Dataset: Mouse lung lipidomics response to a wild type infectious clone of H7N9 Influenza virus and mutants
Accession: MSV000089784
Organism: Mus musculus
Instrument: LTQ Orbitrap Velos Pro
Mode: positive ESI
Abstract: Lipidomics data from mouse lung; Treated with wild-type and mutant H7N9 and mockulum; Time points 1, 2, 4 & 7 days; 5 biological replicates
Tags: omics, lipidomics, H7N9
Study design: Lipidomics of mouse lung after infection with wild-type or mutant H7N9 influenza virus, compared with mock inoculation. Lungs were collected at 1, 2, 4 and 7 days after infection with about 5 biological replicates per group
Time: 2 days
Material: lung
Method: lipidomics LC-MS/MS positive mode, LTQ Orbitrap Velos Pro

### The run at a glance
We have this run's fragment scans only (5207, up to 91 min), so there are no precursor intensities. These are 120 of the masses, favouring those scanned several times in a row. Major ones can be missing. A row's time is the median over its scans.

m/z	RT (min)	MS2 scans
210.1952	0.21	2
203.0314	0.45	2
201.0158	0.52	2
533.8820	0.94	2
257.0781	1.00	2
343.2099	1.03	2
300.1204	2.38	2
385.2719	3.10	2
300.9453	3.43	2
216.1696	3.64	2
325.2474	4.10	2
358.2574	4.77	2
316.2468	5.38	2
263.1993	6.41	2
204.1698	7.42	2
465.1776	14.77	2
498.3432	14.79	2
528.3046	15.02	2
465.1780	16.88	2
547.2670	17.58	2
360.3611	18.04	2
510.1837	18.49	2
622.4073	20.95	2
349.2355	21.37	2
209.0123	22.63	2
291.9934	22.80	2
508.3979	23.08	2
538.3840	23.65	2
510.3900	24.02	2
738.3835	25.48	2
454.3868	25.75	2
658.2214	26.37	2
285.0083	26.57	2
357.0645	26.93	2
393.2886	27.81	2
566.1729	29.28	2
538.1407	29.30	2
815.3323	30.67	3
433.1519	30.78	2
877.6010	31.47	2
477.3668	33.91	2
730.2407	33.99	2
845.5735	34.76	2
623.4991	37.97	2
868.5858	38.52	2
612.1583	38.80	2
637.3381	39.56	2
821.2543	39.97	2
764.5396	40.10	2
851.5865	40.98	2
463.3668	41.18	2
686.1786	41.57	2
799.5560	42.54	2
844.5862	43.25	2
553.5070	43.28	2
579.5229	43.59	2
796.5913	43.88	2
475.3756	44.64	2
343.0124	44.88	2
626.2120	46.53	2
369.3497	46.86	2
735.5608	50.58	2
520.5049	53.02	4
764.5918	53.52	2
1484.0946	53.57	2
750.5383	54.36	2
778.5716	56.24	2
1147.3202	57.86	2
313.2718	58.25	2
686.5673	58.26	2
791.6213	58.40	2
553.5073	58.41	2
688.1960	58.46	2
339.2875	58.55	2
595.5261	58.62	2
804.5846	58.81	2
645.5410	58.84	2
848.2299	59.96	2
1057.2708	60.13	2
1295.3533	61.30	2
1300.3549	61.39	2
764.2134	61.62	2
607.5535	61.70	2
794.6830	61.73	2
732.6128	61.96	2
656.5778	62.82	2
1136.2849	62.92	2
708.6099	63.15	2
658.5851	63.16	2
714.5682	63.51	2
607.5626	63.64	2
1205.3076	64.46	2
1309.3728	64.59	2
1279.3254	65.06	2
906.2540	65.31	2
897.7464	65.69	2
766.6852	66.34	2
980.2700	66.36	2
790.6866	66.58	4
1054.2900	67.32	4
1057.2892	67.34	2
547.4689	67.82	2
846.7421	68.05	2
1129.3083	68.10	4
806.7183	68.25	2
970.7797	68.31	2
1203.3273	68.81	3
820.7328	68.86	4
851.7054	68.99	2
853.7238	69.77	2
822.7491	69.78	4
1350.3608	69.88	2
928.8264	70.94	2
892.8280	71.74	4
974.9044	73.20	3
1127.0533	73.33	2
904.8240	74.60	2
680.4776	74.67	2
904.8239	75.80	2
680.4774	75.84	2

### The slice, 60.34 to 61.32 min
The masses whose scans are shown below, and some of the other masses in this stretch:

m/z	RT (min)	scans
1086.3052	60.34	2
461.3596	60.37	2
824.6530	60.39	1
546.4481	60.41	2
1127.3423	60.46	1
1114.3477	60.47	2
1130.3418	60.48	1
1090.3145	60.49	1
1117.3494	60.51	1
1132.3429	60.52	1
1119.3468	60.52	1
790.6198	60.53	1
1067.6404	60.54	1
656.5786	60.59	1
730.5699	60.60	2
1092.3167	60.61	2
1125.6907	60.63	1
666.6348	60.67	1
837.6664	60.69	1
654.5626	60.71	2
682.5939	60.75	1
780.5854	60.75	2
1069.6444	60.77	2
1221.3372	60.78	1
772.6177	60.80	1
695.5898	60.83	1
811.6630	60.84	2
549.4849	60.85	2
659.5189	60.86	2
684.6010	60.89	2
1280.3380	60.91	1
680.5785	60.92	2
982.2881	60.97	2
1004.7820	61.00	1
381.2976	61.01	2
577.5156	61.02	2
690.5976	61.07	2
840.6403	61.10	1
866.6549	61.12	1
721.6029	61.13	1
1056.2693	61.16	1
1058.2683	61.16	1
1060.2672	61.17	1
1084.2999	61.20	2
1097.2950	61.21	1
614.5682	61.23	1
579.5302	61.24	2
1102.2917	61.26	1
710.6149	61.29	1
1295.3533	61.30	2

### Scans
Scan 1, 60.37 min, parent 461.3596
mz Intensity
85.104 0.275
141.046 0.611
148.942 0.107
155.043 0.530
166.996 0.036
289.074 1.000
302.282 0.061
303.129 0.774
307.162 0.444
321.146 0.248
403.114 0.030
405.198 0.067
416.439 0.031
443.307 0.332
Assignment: Composition C29H49O4+; not identified further. This scan alone may not settle the call. Some main peaks are unassigned, so the spectrum may be mixed.

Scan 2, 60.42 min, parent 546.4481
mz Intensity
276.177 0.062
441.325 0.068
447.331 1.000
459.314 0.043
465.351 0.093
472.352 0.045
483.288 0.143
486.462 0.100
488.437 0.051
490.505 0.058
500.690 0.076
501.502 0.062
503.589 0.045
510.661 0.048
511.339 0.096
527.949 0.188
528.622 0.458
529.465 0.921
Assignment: Composition C34H60NO4+; not identified further. This scan alone may not settle the call.

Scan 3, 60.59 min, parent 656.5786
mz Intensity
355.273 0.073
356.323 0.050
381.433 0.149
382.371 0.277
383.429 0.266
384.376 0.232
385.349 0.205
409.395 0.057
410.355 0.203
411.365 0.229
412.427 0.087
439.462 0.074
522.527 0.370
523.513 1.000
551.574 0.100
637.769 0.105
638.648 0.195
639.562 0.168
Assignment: Best ion formula, uncertain: C39H78NO6+.

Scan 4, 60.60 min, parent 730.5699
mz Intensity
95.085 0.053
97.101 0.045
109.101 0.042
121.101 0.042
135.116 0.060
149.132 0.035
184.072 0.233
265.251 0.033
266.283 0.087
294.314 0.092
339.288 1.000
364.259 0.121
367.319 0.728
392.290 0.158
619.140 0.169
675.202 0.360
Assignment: Composition C41H81NO7P+; not identified further. (p = 1.00). Likely class: Glycerophospholipids.
Peak formulas, by exact mass:
95.085: C7H11+
97.101: C7H13+
109.101: C8H13+
121.101: C9H13+
135.116: C10H15+
184.072: C5H15NO4P+
266.283: C18H36N+
294.314: C20H40N+
339.288: C21H39O3+
364.259: C18H39NO4P+
367.319: C23H43O3+
392.290: C20H43NO4P+

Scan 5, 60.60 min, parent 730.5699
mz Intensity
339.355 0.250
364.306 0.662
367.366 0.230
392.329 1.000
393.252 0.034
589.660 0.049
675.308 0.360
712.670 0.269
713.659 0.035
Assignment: Composition C41H81NO7P+; not identified further. This scan alone may not settle the call.

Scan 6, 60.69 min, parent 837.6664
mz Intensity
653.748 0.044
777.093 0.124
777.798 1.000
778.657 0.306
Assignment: Best ion formula, uncertain: C47H93N2NaO6P+. What was isolated is the M+2 isotope of that ion.

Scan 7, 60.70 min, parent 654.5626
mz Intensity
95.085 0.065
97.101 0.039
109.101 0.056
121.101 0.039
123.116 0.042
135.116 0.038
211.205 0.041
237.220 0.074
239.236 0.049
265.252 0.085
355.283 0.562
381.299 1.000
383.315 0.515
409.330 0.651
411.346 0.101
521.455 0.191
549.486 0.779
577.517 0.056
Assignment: Lipid: TG 36:1 (C39H72O6, [M+NH4]+).
Peak formulas, by exact mass:
95.085: C7H11+
109.101: C8H13+
123.116: C9H15+
211.205: C14H27O+
237.220: C16H29O+
239.236: C16H31O+
265.252: C18H33O+
355.283: C21H39O4+
381.299: C23H41O4+
383.315: C23H43O4+
409.330: C25H45O4+
411.346: C25H47O4+
521.455: C33H61O4+
549.486: C35H65O4+
577.517: C37H69O4+ (loss of C2H7NO2)

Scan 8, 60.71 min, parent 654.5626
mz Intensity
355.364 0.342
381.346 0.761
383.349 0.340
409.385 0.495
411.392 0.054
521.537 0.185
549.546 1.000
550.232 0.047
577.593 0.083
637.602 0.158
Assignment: Composition C39H76NO6+; not identified further. This scan alone may not settle the call.

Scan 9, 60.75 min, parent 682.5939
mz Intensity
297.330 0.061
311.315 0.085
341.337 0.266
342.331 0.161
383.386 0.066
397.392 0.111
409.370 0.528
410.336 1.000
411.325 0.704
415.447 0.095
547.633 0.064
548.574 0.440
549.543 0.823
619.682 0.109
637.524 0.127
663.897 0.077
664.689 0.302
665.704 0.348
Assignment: Best ion formula, uncertain: C41H80NO6+.

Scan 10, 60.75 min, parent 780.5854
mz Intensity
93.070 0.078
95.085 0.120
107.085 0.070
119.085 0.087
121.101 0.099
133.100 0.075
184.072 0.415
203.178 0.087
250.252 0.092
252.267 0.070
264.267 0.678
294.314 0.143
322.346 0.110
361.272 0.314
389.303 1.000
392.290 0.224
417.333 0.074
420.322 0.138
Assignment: Composition C45H83NO7P+; not identified further. (p = 1.00). Likely class: Glycerophospholipids.
Peak formulas, by exact mass:
93.070: C7H9+
95.085: C7H11+
107.085: C8H11+
119.085: C9H11+
121.101: C9H13+
133.100: C10H13+
184.072: C5H15NO4P+
203.178: C15H23+
250.252: C17H32N+
252.267: C17H34N+
264.267: C18H34N+
294.314: C20H40N+
322.346: C22H44N+
361.272: C23H37O3+
389.303: C25H41O3+
392.290: C20H43NO4P+
417.333: C27H45O3+

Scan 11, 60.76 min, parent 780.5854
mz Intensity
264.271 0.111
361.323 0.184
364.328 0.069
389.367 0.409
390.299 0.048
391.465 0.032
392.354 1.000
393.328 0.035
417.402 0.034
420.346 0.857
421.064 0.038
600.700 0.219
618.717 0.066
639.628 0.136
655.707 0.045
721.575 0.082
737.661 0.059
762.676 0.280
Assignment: Best ion formula, uncertain: C45H83NO7P+. (p = 0.61). Likely class: Glycerophospholipids.
Peak formulas, by exact mass:
390.299: C24H40NO3+
420.346: C26H46NO3+

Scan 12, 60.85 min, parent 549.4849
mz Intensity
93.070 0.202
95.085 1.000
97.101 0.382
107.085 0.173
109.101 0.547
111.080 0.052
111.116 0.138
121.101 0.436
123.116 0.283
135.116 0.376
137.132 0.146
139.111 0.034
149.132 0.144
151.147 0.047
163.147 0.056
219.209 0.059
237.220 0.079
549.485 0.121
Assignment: Composition C35H65O4+; not identified further. (p = 0.99). Likely class: Glycerolipids.
Peak formulas, by exact mass:
93.070: C7H9+
95.085: C7H11+
97.101: C7H13+
107.085: C8H11+
109.101: C8H13+
111.080: C7H11O+
111.116: C8H15+
121.101: C9H13+
123.116: C9H15+
135.116: C10H15+
137.132: C10H17+
149.132: C11H17+
151.147: C11H19+
163.147: C12H19+
219.209: C16H27+
237.220: C16H29O+
549.485: C35H65O4+ precursor

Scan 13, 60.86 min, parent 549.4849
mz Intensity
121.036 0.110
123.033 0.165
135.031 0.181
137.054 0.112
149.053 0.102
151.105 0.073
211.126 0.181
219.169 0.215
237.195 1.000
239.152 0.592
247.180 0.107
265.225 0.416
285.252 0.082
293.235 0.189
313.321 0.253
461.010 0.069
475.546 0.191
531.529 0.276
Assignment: Composition C35H65O4+; not identified further. This scan alone may not settle the call. Some main peaks are unassigned, so the spectrum may be mixed.

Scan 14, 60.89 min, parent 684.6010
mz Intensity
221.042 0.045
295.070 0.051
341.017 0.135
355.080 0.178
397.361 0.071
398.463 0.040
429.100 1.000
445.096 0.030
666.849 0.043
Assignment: Likely siloxane background ion. This scan alone may not settle the call. (p = 0.93)

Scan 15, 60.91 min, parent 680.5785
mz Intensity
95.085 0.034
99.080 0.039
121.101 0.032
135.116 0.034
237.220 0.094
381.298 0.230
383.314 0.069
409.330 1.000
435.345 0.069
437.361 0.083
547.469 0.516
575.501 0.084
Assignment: Lipid: TG 38:2 (C41H74O6, [M+NH4]+). Sum composition; the individual chains are not resolved.
Peak formulas, by exact mass:
237.220: C16H29O+
381.298: C23H41O4+
383.314: C23H43O4+
409.330: C25H45O4+
435.345: C27H47O4+
437.361: C27H49O4+
547.469: C35H63O4+
575.501: C37H67O4+

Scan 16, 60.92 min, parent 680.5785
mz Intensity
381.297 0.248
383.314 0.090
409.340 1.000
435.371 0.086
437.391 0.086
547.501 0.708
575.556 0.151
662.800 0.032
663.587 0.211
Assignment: Composition C41H78NO6+; not identified further. This scan alone may not settle the call.

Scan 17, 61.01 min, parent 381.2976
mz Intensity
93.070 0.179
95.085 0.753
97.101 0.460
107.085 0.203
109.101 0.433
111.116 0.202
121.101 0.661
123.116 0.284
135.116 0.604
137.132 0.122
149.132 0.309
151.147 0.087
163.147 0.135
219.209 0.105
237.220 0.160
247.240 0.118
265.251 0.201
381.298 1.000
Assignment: Composition C23H41O4+; not identified further. (p = 0.99).
Peak formulas, by exact mass:
93.070: C7H9+
95.085: C7H11+
97.101: C7H13+
107.085: C8H11+
109.101: C8H13+
111.116: C8H15+
121.101: C9H13+
123.116: C9H15+
135.116: C10H15+
137.132: C10H17+
149.132: C11H17+
151.147: C11H19+
163.147: C12H19+
219.209: C16H27+
237.220: C16H29O+
247.240: C18H31+
265.251: C18H33O+
381.298: C23H41O4+ precursor

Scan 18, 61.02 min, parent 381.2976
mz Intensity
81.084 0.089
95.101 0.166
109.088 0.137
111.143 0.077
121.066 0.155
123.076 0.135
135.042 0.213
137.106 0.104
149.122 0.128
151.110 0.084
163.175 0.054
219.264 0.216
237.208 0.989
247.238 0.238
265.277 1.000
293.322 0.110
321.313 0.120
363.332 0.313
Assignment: Composition C23H41O4+; not identified further. This scan alone may not settle the call. Some main peaks are unassigned, so the spectrum may be mixed.

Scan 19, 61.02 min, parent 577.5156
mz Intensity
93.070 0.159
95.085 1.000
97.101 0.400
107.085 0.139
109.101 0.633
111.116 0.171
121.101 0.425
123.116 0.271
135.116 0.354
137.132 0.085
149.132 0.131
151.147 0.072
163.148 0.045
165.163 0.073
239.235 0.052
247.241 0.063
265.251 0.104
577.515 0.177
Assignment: Composition C37H69O4+; not identified further. (p = 1.00). Likely class: Glycerolipids.
Peak formulas, by exact mass:
93.070: C7H9+
95.085: C7H11+
97.101: C7H13+
107.085: C8H11+
109.101: C8H13+
111.116: C8H15+
121.101: C9H13+
123.116: C9H15+
135.116: C10H15+
137.132: C10H17+
149.132: C11H17+
151.147: C11H19+
163.148: C12H19+
165.163: C12H21+
239.235: C16H31O+
247.241: C18H31+
265.251: C18H33O+
577.515: C37H69O4+ precursor

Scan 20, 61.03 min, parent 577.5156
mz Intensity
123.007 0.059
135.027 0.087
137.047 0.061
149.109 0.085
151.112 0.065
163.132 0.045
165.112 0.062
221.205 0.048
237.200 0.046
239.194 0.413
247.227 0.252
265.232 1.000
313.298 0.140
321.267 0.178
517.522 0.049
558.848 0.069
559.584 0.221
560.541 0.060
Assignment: Composition C37H69O4+; not identified further. This scan alone may not settle the call. Some main peaks are unassigned, so the spectrum may be mixed.

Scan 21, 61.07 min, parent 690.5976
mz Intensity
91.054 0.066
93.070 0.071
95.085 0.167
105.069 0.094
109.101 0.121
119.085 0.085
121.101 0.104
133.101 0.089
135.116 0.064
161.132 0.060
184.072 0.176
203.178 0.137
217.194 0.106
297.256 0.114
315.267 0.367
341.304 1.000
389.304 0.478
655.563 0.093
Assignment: DG 18:0_22:4, C43H76O5, [M+NH4]+; diacylglycerol by its class-specific fragments.
Peak formulas, by exact mass:
91.054: C7H7+
93.070: C7H9+
95.085: C7H11+
105.069: C8H9+
109.101: C8H13+
119.085: C9H11+
121.101: C9H13+
133.101: C10H13+
135.116: C10H15+
161.132: C12H17+
203.178: C15H23+
217.194: C16H25+
297.256: C22H33+
315.267: C22H35O+
341.304: C21H41O3+
389.304: C25H41O3+
655.563: C43H75O4+ (loss of H2O + NH3)

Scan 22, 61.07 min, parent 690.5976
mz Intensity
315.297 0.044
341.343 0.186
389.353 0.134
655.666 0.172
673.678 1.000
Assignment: Composition C43H80NO5+; not identified further. This scan alone may not settle the call. Some main peaks are unassigned, so the spectrum may be mixed.

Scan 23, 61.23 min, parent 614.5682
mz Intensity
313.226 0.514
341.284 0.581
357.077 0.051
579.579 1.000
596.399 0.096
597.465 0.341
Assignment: Composition C37H76NO5+; not identified further. This scan alone may not settle the call. Some main peaks are unassigned, so the spectrum may be mixed.

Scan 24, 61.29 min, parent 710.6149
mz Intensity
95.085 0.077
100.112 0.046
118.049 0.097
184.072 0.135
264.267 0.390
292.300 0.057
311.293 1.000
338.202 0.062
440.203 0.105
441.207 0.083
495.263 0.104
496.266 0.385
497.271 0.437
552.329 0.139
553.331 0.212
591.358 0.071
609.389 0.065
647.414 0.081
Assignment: Small ions: 118.049 C4H8NO3+, 95.085 C7H11+.

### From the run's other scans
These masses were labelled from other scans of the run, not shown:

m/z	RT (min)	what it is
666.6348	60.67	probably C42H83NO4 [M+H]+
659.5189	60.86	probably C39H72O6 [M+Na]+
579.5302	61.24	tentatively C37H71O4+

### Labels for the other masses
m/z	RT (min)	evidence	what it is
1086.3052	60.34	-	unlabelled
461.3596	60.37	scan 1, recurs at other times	probably C29H49O4+ (the spectrum may be mixed) (perhaps background, or a peak's tail)
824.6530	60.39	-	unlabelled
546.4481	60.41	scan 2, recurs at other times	probably C34H60NO4+ (perhaps background, or a peak's tail)
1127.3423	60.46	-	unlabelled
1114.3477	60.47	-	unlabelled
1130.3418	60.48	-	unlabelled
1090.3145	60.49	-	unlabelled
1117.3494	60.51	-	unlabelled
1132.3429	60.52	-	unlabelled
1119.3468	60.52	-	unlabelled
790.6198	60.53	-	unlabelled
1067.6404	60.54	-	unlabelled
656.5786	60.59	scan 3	tentatively C39H78NO6+
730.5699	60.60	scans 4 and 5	C41H81NO7P+
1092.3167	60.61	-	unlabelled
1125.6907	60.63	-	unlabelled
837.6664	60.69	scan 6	perhaps an isotope peak of C47H93N2NaO6P+
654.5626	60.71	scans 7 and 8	TG 36:1, C39H72O6 [M+NH4]+
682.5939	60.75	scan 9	tentatively C41H80NO6+
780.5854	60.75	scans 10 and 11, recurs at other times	C45H83NO7P+ (perhaps background, or a peak's tail)
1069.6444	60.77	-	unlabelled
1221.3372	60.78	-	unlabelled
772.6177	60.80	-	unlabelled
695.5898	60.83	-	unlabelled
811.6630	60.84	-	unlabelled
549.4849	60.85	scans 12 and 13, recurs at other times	C35H65O4+ (perhaps background, or a peak's tail)
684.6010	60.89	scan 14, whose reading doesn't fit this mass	unlabelled
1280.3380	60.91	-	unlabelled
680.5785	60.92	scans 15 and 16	TG 38:2, C41H74O6 [M+NH4]+
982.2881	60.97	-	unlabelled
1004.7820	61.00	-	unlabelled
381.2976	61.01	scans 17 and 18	C23H41O4+
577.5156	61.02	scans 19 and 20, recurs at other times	C37H69O4+ (perhaps background, or a peak's tail)
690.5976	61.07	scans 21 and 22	DG 18:0_22:4, C43H76O5 [M+NH4]+
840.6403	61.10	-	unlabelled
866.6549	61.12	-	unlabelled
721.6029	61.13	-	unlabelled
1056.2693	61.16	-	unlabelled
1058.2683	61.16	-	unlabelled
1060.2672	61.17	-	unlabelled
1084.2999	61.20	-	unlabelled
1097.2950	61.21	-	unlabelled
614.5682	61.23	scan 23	probably C37H76NO5+ (the spectrum may be mixed)
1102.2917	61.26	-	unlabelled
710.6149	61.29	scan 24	unlabelled
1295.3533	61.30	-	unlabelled